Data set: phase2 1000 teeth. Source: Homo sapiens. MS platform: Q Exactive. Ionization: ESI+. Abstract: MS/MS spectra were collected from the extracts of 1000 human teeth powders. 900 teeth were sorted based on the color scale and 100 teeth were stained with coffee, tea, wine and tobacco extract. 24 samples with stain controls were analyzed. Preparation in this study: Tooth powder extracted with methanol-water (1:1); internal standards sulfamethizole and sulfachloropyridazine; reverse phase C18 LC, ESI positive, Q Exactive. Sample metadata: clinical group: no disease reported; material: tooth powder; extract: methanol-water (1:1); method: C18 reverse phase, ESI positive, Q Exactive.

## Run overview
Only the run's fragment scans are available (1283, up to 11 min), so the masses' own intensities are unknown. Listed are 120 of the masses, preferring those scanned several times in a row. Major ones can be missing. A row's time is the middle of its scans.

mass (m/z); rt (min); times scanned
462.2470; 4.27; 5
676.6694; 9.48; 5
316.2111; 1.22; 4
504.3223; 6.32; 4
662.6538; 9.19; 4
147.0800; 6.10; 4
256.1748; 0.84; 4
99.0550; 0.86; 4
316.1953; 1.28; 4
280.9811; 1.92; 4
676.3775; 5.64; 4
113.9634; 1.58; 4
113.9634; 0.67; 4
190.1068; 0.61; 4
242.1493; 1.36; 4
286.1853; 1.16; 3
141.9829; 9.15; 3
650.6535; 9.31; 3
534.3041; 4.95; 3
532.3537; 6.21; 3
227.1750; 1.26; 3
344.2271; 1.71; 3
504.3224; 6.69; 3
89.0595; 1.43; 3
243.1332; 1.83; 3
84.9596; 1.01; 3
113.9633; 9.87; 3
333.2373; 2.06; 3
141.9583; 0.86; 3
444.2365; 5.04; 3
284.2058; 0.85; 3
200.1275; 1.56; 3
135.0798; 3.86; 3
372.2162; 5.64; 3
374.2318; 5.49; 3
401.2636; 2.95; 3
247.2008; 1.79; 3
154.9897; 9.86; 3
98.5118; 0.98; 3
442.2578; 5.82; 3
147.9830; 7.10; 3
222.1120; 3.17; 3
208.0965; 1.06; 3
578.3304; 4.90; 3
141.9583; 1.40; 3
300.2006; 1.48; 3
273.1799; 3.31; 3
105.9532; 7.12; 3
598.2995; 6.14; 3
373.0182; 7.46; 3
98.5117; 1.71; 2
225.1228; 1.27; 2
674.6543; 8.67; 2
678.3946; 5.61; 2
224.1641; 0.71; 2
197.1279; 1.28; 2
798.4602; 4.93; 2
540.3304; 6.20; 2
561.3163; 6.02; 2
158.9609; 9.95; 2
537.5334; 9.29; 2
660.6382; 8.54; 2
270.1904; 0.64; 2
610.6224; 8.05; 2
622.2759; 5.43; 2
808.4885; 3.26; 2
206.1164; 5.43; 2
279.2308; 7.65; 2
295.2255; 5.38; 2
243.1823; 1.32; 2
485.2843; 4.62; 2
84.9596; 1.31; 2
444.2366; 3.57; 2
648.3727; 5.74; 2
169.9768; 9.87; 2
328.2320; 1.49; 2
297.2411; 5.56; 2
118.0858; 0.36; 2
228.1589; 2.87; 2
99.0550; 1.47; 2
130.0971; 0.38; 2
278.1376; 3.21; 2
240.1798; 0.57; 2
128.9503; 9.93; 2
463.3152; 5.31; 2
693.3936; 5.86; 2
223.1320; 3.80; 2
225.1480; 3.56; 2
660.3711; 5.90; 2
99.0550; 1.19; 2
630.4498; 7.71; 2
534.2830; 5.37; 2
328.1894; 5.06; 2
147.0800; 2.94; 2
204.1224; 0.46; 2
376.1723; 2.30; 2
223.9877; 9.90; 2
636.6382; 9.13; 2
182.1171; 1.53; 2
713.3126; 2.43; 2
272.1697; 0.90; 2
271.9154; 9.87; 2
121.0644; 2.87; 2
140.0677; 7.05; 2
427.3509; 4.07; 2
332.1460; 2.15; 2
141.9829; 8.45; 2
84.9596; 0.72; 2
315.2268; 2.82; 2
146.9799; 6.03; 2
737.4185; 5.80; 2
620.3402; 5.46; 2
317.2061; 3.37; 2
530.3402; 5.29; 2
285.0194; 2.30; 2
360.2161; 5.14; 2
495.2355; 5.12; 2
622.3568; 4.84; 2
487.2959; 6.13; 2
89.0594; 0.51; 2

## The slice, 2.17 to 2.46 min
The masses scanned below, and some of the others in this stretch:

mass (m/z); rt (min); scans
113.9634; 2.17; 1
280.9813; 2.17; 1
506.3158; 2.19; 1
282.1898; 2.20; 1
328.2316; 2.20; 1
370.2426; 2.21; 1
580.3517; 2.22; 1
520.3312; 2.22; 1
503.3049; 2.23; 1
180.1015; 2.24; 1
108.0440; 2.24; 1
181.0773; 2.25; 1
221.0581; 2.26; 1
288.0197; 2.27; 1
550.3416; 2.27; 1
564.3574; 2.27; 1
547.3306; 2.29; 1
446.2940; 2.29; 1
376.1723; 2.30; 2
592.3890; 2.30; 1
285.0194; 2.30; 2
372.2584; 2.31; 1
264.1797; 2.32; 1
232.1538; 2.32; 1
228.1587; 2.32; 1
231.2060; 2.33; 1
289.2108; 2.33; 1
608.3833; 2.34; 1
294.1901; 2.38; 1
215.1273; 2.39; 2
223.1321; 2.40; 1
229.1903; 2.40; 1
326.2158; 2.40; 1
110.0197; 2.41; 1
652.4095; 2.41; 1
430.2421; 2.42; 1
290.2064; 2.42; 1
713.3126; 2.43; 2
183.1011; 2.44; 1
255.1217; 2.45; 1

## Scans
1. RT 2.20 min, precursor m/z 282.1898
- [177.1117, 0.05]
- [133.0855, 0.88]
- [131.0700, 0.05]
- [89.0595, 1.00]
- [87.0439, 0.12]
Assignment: Ion formula C12H28NO6+; adduct and structure open. (p = 1.00).
Annotated peaks: 87.0439 = C4H7O2+; 89.0595 = C4H9O2+; 131.0700 = C6H11O3+; 133.0855 = C6H13O3+; 177.1117 = C8H17O4+

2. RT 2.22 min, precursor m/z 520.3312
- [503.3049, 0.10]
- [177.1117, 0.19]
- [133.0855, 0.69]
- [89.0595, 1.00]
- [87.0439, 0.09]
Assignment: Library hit: undecaethylene glycol; C22H46O12; [M+NH4]+; OCCOCCOCCOCCOCCOCCOCCOCCOCCOCCOCCO.
Annotated peaks: 87.0439 = C4H7O2+; 89.0595 = C4H9O2+; 133.0855 = C6H13O3+; 177.1117 = C8H17O4+; 503.3049 = C22H47O12+

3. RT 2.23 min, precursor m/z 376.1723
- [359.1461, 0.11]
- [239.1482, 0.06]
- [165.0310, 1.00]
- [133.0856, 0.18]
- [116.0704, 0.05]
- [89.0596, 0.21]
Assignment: Neutral losses: NH3 to 359.1461. Low-mass fragments fit 133.0856 C6H13O3+, 89.0596 C4H9O2+. Formula candidates: C18H27NNaO6+ 0.32; C15H31KNO7+ 0.12.

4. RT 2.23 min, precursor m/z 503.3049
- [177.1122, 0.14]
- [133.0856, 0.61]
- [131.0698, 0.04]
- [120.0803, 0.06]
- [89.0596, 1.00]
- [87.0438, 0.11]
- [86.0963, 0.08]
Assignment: Comes out with scan 2, and the two masses fit one molecule, C22H46O12, as [M+NH4]+ there and [M+H]+ here. [M+H]+, C22H46O12, OCCOCCOCCOCCOCCOCCOCCOCCOCCOCCOCCO, undecaethylene glycol [level 2].
Annotated peaks: 87.0438 = C4H7O2+; 89.0596 = C4H9O2+; 131.0698 = C6H11O3+; 133.0856 = C6H13O3+; 177.1122 = C8H17O4+

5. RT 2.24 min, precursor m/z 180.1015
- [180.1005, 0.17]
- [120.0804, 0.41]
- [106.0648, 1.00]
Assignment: Ion C10H14NO2+, likely [M+H]+ of C10H13NO2; structure open. (p = 0.95).
Annotated peaks: 106.0648 = C7H8N+; 120.0804 = C8H10N+; 180.1005 = C10H14NO2+ (precursor)

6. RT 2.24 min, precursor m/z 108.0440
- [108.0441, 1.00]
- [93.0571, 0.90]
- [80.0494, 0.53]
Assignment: Ion formula C6H6NO+; adduct and structure open. This scan alone may not settle the call.

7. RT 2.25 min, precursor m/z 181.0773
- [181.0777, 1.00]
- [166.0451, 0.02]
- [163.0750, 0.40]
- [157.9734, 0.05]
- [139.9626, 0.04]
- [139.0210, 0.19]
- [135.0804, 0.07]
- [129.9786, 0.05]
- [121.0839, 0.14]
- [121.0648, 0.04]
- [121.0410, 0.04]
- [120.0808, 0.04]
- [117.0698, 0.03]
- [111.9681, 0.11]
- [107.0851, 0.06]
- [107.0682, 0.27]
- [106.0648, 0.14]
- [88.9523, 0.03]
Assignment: Low-mass fragments fit 117.0698 C9H9+, 107.0851 C8H11+, 106.0648 C7H8N+.

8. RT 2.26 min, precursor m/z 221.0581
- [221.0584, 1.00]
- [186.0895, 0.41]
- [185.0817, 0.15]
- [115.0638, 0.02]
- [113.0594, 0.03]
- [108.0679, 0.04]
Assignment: Ion formula probably C10H10ClN4+. (p = 0.64).
Ranked candidates for C10H9ClN4 [M+H]+: 4-N-(6-chloropyridazin-3-yl)benzene-1,4-diamine, Nc1ccc(Nc2ccc(Cl)nn2)cc1: 0.12; Nc1ccc(Nc2nccc(Cl)n2)cc1 (in silico): 0.03; not listed: 0.85
Annotated peaks: 185.0817 = C10H9N4+; 186.0895 = C10H10N4+•; 221.0584 = C10H10ClN4+ (precursor)

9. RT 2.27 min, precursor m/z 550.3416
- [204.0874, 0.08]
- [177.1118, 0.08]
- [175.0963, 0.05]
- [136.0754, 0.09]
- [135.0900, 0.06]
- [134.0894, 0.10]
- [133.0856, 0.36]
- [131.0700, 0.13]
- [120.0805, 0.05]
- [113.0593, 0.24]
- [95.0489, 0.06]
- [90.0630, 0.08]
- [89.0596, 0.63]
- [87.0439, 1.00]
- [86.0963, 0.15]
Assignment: Ion C23H52NO13+, likely [M+NH4]+ of C23H48O13; structure open. (p = 0.83).
Annotated peaks: 87.0439 = C4H7O2+; 89.0596 = C4H9O2+; 95.0489 = C6H7O+; 113.0593 = C6H9O2+; 131.0700 = C6H11O3+; 133.0856 = C6H13O3+; 175.0963 = C8H15O4+; 177.1118 = C8H17O4+

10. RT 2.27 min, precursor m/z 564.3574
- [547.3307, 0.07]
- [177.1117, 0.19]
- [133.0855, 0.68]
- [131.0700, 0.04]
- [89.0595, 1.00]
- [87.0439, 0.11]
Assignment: Neutral formula C24H50O13 ([M+NH4]+); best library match dodecaethylene glycol, SMILES O(CCOCCOCCO)CCOCCOCCOCCOCCOCCOCCOCCOCCO.
Annotated peaks: 87.0439 = C4H7O2+; 89.0595 = C4H9O2+; 131.0700 = C6H11O3+; 133.0855 = C6H13O3+; 177.1117 = C8H17O4+; 547.3307 = C24H51O13+

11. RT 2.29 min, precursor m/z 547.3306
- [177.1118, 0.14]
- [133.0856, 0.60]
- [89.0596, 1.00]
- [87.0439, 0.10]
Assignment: Comes out with scan 10, and the two masses fit one molecule, C24H50O13, as [M+NH4]+ there and [M+H]+ here. [M+H]+ of C24H50O13, probably dodecaethylene glycol, OCCOCCOCCOCCOCCOCCOCCOCCOCCOCCOCCOCCO. (p = 0.84).
Ranked candidates for C24H50O13 [M+H]+: dodecaethylene glycol, OCCOCCOCCOCCOCCOCCOCCOCCOCCOCCOCCOCCO: 0.84; not listed: 0.16
Annotated peaks: 87.0439 = C4H7O2+; 89.0596 = C4H9O2+; 133.0856 = C6H13O3+; 177.1118 = C8H17O4+

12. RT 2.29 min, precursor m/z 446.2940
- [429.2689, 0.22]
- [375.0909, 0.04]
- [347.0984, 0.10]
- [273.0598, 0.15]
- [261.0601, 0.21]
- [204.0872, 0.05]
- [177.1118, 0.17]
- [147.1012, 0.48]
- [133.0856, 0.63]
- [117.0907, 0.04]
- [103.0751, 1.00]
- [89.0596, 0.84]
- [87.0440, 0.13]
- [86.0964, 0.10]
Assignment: Ion C19H44NO10+, likely [M+NH4]+ of C19H40O10; structure open. (p = 0.96).
Ranked candidates for C19H40O10 [M+NH4]+: nonaethylene glycol monomethyl ether, COCCOCCOCCOCCOCCOCCOCCOCCOCCO: 0.50; not listed: 0.50
Annotated peaks: 87.0440 = C4H7O2+; 89.0596 = C4H9O2+; 103.0751 = C5H11O2+; 117.0907 = C6H13O2+; 133.0856 = C6H13O3+; 147.1012 = C7H15O3+; 177.1118 = C8H17O4+; 429.2689 = C19H41O10+

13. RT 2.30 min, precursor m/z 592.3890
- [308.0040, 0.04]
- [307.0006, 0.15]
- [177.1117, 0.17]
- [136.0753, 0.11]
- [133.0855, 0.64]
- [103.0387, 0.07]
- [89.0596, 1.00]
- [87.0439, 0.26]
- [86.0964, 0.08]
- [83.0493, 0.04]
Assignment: Ion C26H58NO13+, likely [M+NH4]+ of C26H54O13; structure open. (p = 0.74).
Annotated peaks: 83.0493 = C5H7O+; 87.0439 = C4H7O2+; 89.0596 = C4H9O2+; 103.0387 = C4H7O3+; 133.0855 = C6H13O3+; 177.1117 = C8H17O4+

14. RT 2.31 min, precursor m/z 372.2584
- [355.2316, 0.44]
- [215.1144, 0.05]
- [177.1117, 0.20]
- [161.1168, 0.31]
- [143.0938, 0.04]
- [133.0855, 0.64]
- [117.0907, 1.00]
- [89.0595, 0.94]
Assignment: [M+NH4]+ of C16H34O8, probably CCOCCOCCOCCOCCOCCOCCOCCO. (p = 0.70).
Ranked candidates for C16H34O8 [M+NH4]+: CCOCCOCCOCCOCCOCCOCCOCCO: 0.70; not listed: 0.30
Annotated peaks: 89.0595 = C4H9O2+; 117.0907 = C6H13O2+; 133.0855 = C6H13O3+; 161.1168 = C8H17O3+; 177.1117 = C8H17O4+; 355.2316 = C16H35O8+

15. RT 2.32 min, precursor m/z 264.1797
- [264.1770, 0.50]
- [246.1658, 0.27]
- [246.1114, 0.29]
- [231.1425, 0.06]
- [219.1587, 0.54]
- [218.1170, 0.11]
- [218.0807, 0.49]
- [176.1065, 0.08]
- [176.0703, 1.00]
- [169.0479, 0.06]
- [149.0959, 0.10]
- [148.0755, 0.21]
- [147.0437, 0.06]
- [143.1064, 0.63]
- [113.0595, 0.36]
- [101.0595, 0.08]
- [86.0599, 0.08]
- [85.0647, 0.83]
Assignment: Neutral losses: CH3NO to 219.1587. Low-mass fragments fit 143.1064 C8H15O2+, 101.0595 C5H9O2+, 86.0599 C4H8NO+, 85.0647 C5H9O+.

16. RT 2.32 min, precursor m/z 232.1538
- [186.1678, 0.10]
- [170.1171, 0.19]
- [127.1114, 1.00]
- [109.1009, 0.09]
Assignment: Ion formula C11H22NO4+; adduct and structure open. (p = 0.99).
Annotated peaks: 109.1009 = C8H13+; 127.1114 = C8H15O+; 170.1171 = C9H16NO2+

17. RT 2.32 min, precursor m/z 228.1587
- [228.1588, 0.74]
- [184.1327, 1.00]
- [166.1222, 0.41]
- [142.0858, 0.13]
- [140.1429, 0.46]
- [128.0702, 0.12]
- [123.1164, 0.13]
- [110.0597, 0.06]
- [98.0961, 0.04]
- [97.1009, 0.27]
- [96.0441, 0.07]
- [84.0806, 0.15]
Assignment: Ion formula C12H22NO3+; adduct and structure open. (p = 0.99).
Annotated peaks: 84.0806 = C5H10N+; 96.0441 = C5H6NO+; 97.1009 = C7H13+; 98.0961 = C6H12N+; 110.0597 = C6H8NO+; 123.1164 = C9H15+; 128.0702 = C6H10NO2+; 140.1429 = C9H18N+; 142.0858 = C7H12NO2+; 166.1222 = C10H16NO+; 184.1327 = C10H18NO2+; 228.1588 = C12H22NO3+ (precursor)

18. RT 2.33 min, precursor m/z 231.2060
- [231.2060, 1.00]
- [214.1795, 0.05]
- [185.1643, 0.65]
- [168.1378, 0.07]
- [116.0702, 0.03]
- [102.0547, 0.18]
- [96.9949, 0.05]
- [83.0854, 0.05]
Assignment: Ion formula C12H27N2O2+; adduct and structure open. (p = 0.91).
Annotated peaks: 83.0854 = C6H11+; 102.0547 = C4H8NO2+; 116.0702 = C5H10NO2+; 168.1378 = C10H18NO+; 185.1643 = C10H21N2O+; 214.1795 = C12H24NO2+; 231.2060 = C12H27N2O2+ (precursor)

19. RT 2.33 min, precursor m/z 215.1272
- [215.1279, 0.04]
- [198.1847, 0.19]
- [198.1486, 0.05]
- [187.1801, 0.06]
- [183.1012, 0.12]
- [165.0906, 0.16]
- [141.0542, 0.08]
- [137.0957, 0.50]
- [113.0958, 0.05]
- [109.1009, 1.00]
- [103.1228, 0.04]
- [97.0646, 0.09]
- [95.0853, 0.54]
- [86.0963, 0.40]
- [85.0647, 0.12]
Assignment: Neutral losses: CH4O to 183.1012. Low-mass fragments fit 141.0542 C7H9O3+, 137.0957 C9H13O+, 109.1009 C8H13+, 97.0646 C6H9O+, 95.0853 C7H11+, 86.0963 C5H12N+, 85.0647 C5H9O+.

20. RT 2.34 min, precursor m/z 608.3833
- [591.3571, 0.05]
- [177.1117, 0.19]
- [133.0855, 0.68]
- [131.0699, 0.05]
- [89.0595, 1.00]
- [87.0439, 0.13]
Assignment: Formula C26H54O14, ion [M+NH4]+. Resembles HO-PEG13-OH (OCCOCCOCCOCCOCCOCCOCCOCCOCCOCCOCCOCCOCCO) but not peak for peak; possibly an isomer.
Annotated peaks: 87.0439 = C4H7O2+; 89.0595 = C4H9O2+; 133.0855 = C6H13O3+; 177.1117 = C8H17O4+

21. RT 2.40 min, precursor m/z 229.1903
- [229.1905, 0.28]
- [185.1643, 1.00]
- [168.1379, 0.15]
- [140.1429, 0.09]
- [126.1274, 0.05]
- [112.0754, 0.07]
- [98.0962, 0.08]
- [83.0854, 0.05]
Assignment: Ion C12H25N2O2+, likely [M+H]+ of C12H24N2O2; structure open. (p = 0.80).
Annotated peaks: 83.0854 = C6H11+; 98.0962 = C6H12N+; 112.0754 = C6H10NO+; 126.1274 = C8H16N+; 140.1429 = C9H18N+; 168.1379 = C10H18NO+; 185.1643 = C10H21N2O+; 229.1905 = C12H25N2O2+ (precursor)

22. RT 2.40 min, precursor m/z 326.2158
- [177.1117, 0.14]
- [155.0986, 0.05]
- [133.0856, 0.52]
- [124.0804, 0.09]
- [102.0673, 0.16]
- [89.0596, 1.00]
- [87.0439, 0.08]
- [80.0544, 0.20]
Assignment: Ion C14H32NO7+, likely [M+NH4]+ of C14H28O7; structure open. (p = 0.89).
Ranked candidates: 21-Crown-7, C1COCCOCCOCCOCCOCCOCCO1 as [M+NH4]+: 0.45; C=COCCOCCOCCOCCOCCOCCO as [M+NH4]+: 0.12; 2-methyl-1,3,6,9,12,15,18-heptaoxacycloicosane, CC1OCCOCCOCCOCCOCCOCCO1 as [M+NH4]+: 0.07; NCCOCCOCCOCCOCCOCCOCCO as [M+H]+: 0.03; not listed: 0.33
Annotated peaks: 87.0439 = C4H7O2+; 89.0596 = C4H9O2+; 133.0856 = C6H13O3+; 177.1117 = C8H17O4+

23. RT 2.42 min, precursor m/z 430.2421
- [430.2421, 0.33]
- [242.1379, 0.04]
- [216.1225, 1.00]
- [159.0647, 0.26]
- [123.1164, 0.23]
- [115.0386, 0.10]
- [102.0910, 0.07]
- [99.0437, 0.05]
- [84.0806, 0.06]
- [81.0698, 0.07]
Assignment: Ion formula C21H36NO8+; adduct and structure open. (p = 0.99). Likely class: Carboxylic acids and derivatives.
Annotated peaks: 81.0698 = C6H9+; 84.0806 = C5H10N+; 99.0437 = C5H7O2+; 102.0910 = C5H12NO+; 115.0386 = C5H7O3+; 123.1164 = C9H15+; 159.0647 = C7H11O4+; 216.1225 = C10H18NO4+; 242.1379 = C12H20NO4+; 430.2421 = C21H36NO8+ (precursor)

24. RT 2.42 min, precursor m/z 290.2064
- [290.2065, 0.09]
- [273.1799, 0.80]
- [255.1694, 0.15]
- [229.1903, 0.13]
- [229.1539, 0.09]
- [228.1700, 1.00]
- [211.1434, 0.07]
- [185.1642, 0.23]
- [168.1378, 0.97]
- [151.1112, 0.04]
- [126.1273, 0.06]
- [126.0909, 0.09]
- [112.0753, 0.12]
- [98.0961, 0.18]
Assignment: Ion formula C13H28N3O4+; adduct and structure open. (p = 0.97).
Annotated peaks: 98.0961 = C6H12N+; 112.0753 = C6H10NO+; 126.0909 = C7H12NO+; 126.1273 = C8H16N+; 151.1112 = C10H15O+; 168.1378 = C10H18NO+; 185.1642 = C10H21N2O+; 211.1434 = C11H19N2O2+; 228.1700 = C11H22N3O2+; 229.1539 = C11H21N2O3+; 229.1903 = C12H25N2O2+; 255.1694 = C13H23N2O3+; 273.1799 = C13H25N2O4+; 290.2065 = C13H28N3O4+ (precursor)

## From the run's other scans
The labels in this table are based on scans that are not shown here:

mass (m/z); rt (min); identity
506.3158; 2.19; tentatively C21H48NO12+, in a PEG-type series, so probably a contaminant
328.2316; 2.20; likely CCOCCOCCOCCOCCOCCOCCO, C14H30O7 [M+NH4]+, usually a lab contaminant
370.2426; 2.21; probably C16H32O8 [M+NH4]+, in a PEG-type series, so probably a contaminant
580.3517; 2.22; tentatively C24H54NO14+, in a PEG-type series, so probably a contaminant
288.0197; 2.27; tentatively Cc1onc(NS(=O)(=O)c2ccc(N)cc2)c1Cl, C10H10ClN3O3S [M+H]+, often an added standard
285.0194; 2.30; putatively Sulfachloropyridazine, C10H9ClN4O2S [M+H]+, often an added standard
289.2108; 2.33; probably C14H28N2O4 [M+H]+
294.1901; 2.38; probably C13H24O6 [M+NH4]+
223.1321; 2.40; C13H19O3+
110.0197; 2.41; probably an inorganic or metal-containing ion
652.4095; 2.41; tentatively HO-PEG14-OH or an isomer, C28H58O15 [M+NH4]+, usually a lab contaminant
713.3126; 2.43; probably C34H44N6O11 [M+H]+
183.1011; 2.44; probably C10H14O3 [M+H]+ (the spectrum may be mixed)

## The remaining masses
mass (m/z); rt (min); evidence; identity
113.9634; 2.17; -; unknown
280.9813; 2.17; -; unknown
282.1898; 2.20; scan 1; C12H28NO6+, in a PEG-type series, so probably a contaminant
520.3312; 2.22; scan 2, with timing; probably [M+NH4]+ of the molecule that gives 503.3049 (putatively undecaethylene glycol), usually a lab contaminant
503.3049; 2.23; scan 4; putatively undecaethylene glycol, C22H46O12 [M+H]+, usually a lab contaminant
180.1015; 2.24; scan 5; probably C10H13NO2 [M+H]+
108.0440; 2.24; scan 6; probably C6H6NO+
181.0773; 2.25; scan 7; unknown
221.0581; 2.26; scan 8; tentatively C10H10ClN4+
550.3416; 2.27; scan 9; probably C23H48O13 [M+NH4]+, in a PEG-type series, so probably a contaminant
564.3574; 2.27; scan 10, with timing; probably [M+NH4]+ of the molecule that gives 547.3306 (likely dodecaethylene glycol), usually a lab contaminant
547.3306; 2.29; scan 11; likely dodecaethylene glycol, C24H50O13 [M+H]+, usually a lab contaminant
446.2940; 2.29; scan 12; probably C19H40O10 [M+NH4]+
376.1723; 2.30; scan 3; unknown
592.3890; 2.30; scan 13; probably C26H54O13 [M+NH4]+
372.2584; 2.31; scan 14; likely CCOCCOCCOCCOCCOCCOCCOCCO, C16H34O8 [M+NH4]+, usually a lab contaminant
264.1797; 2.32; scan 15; unknown
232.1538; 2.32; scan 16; C11H22NO4+
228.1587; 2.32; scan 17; C12H22NO3+
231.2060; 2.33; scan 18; C12H27N2O2+
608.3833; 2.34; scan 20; tentatively HO-PEG13-OH or an isomer, C26H54O14 [M+NH4]+, usually a lab contaminant
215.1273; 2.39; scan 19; unknown
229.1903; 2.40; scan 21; probably C12H24N2O2 [M+H]+
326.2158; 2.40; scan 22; probably C14H28O7 [M+NH4]+, in a PEG-type series, so probably a contaminant
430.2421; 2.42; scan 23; C21H36NO8+
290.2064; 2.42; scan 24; C13H28N3O4+
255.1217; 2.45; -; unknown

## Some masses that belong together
- At 2.23 min, 2 masses probably come from one molecule, putatively undecaethylene glycol (C22H46O12), usually a lab contaminant: 503.3049 [M+H]+ and 520.3312 [M+NH4]+.
- At 2.29 min, 2 masses probably come from one molecule, likely dodecaethylene glycol (C24H50O13), usually a lab contaminant: 547.3306 [M+H]+ and 564.3574 [M+NH4]+.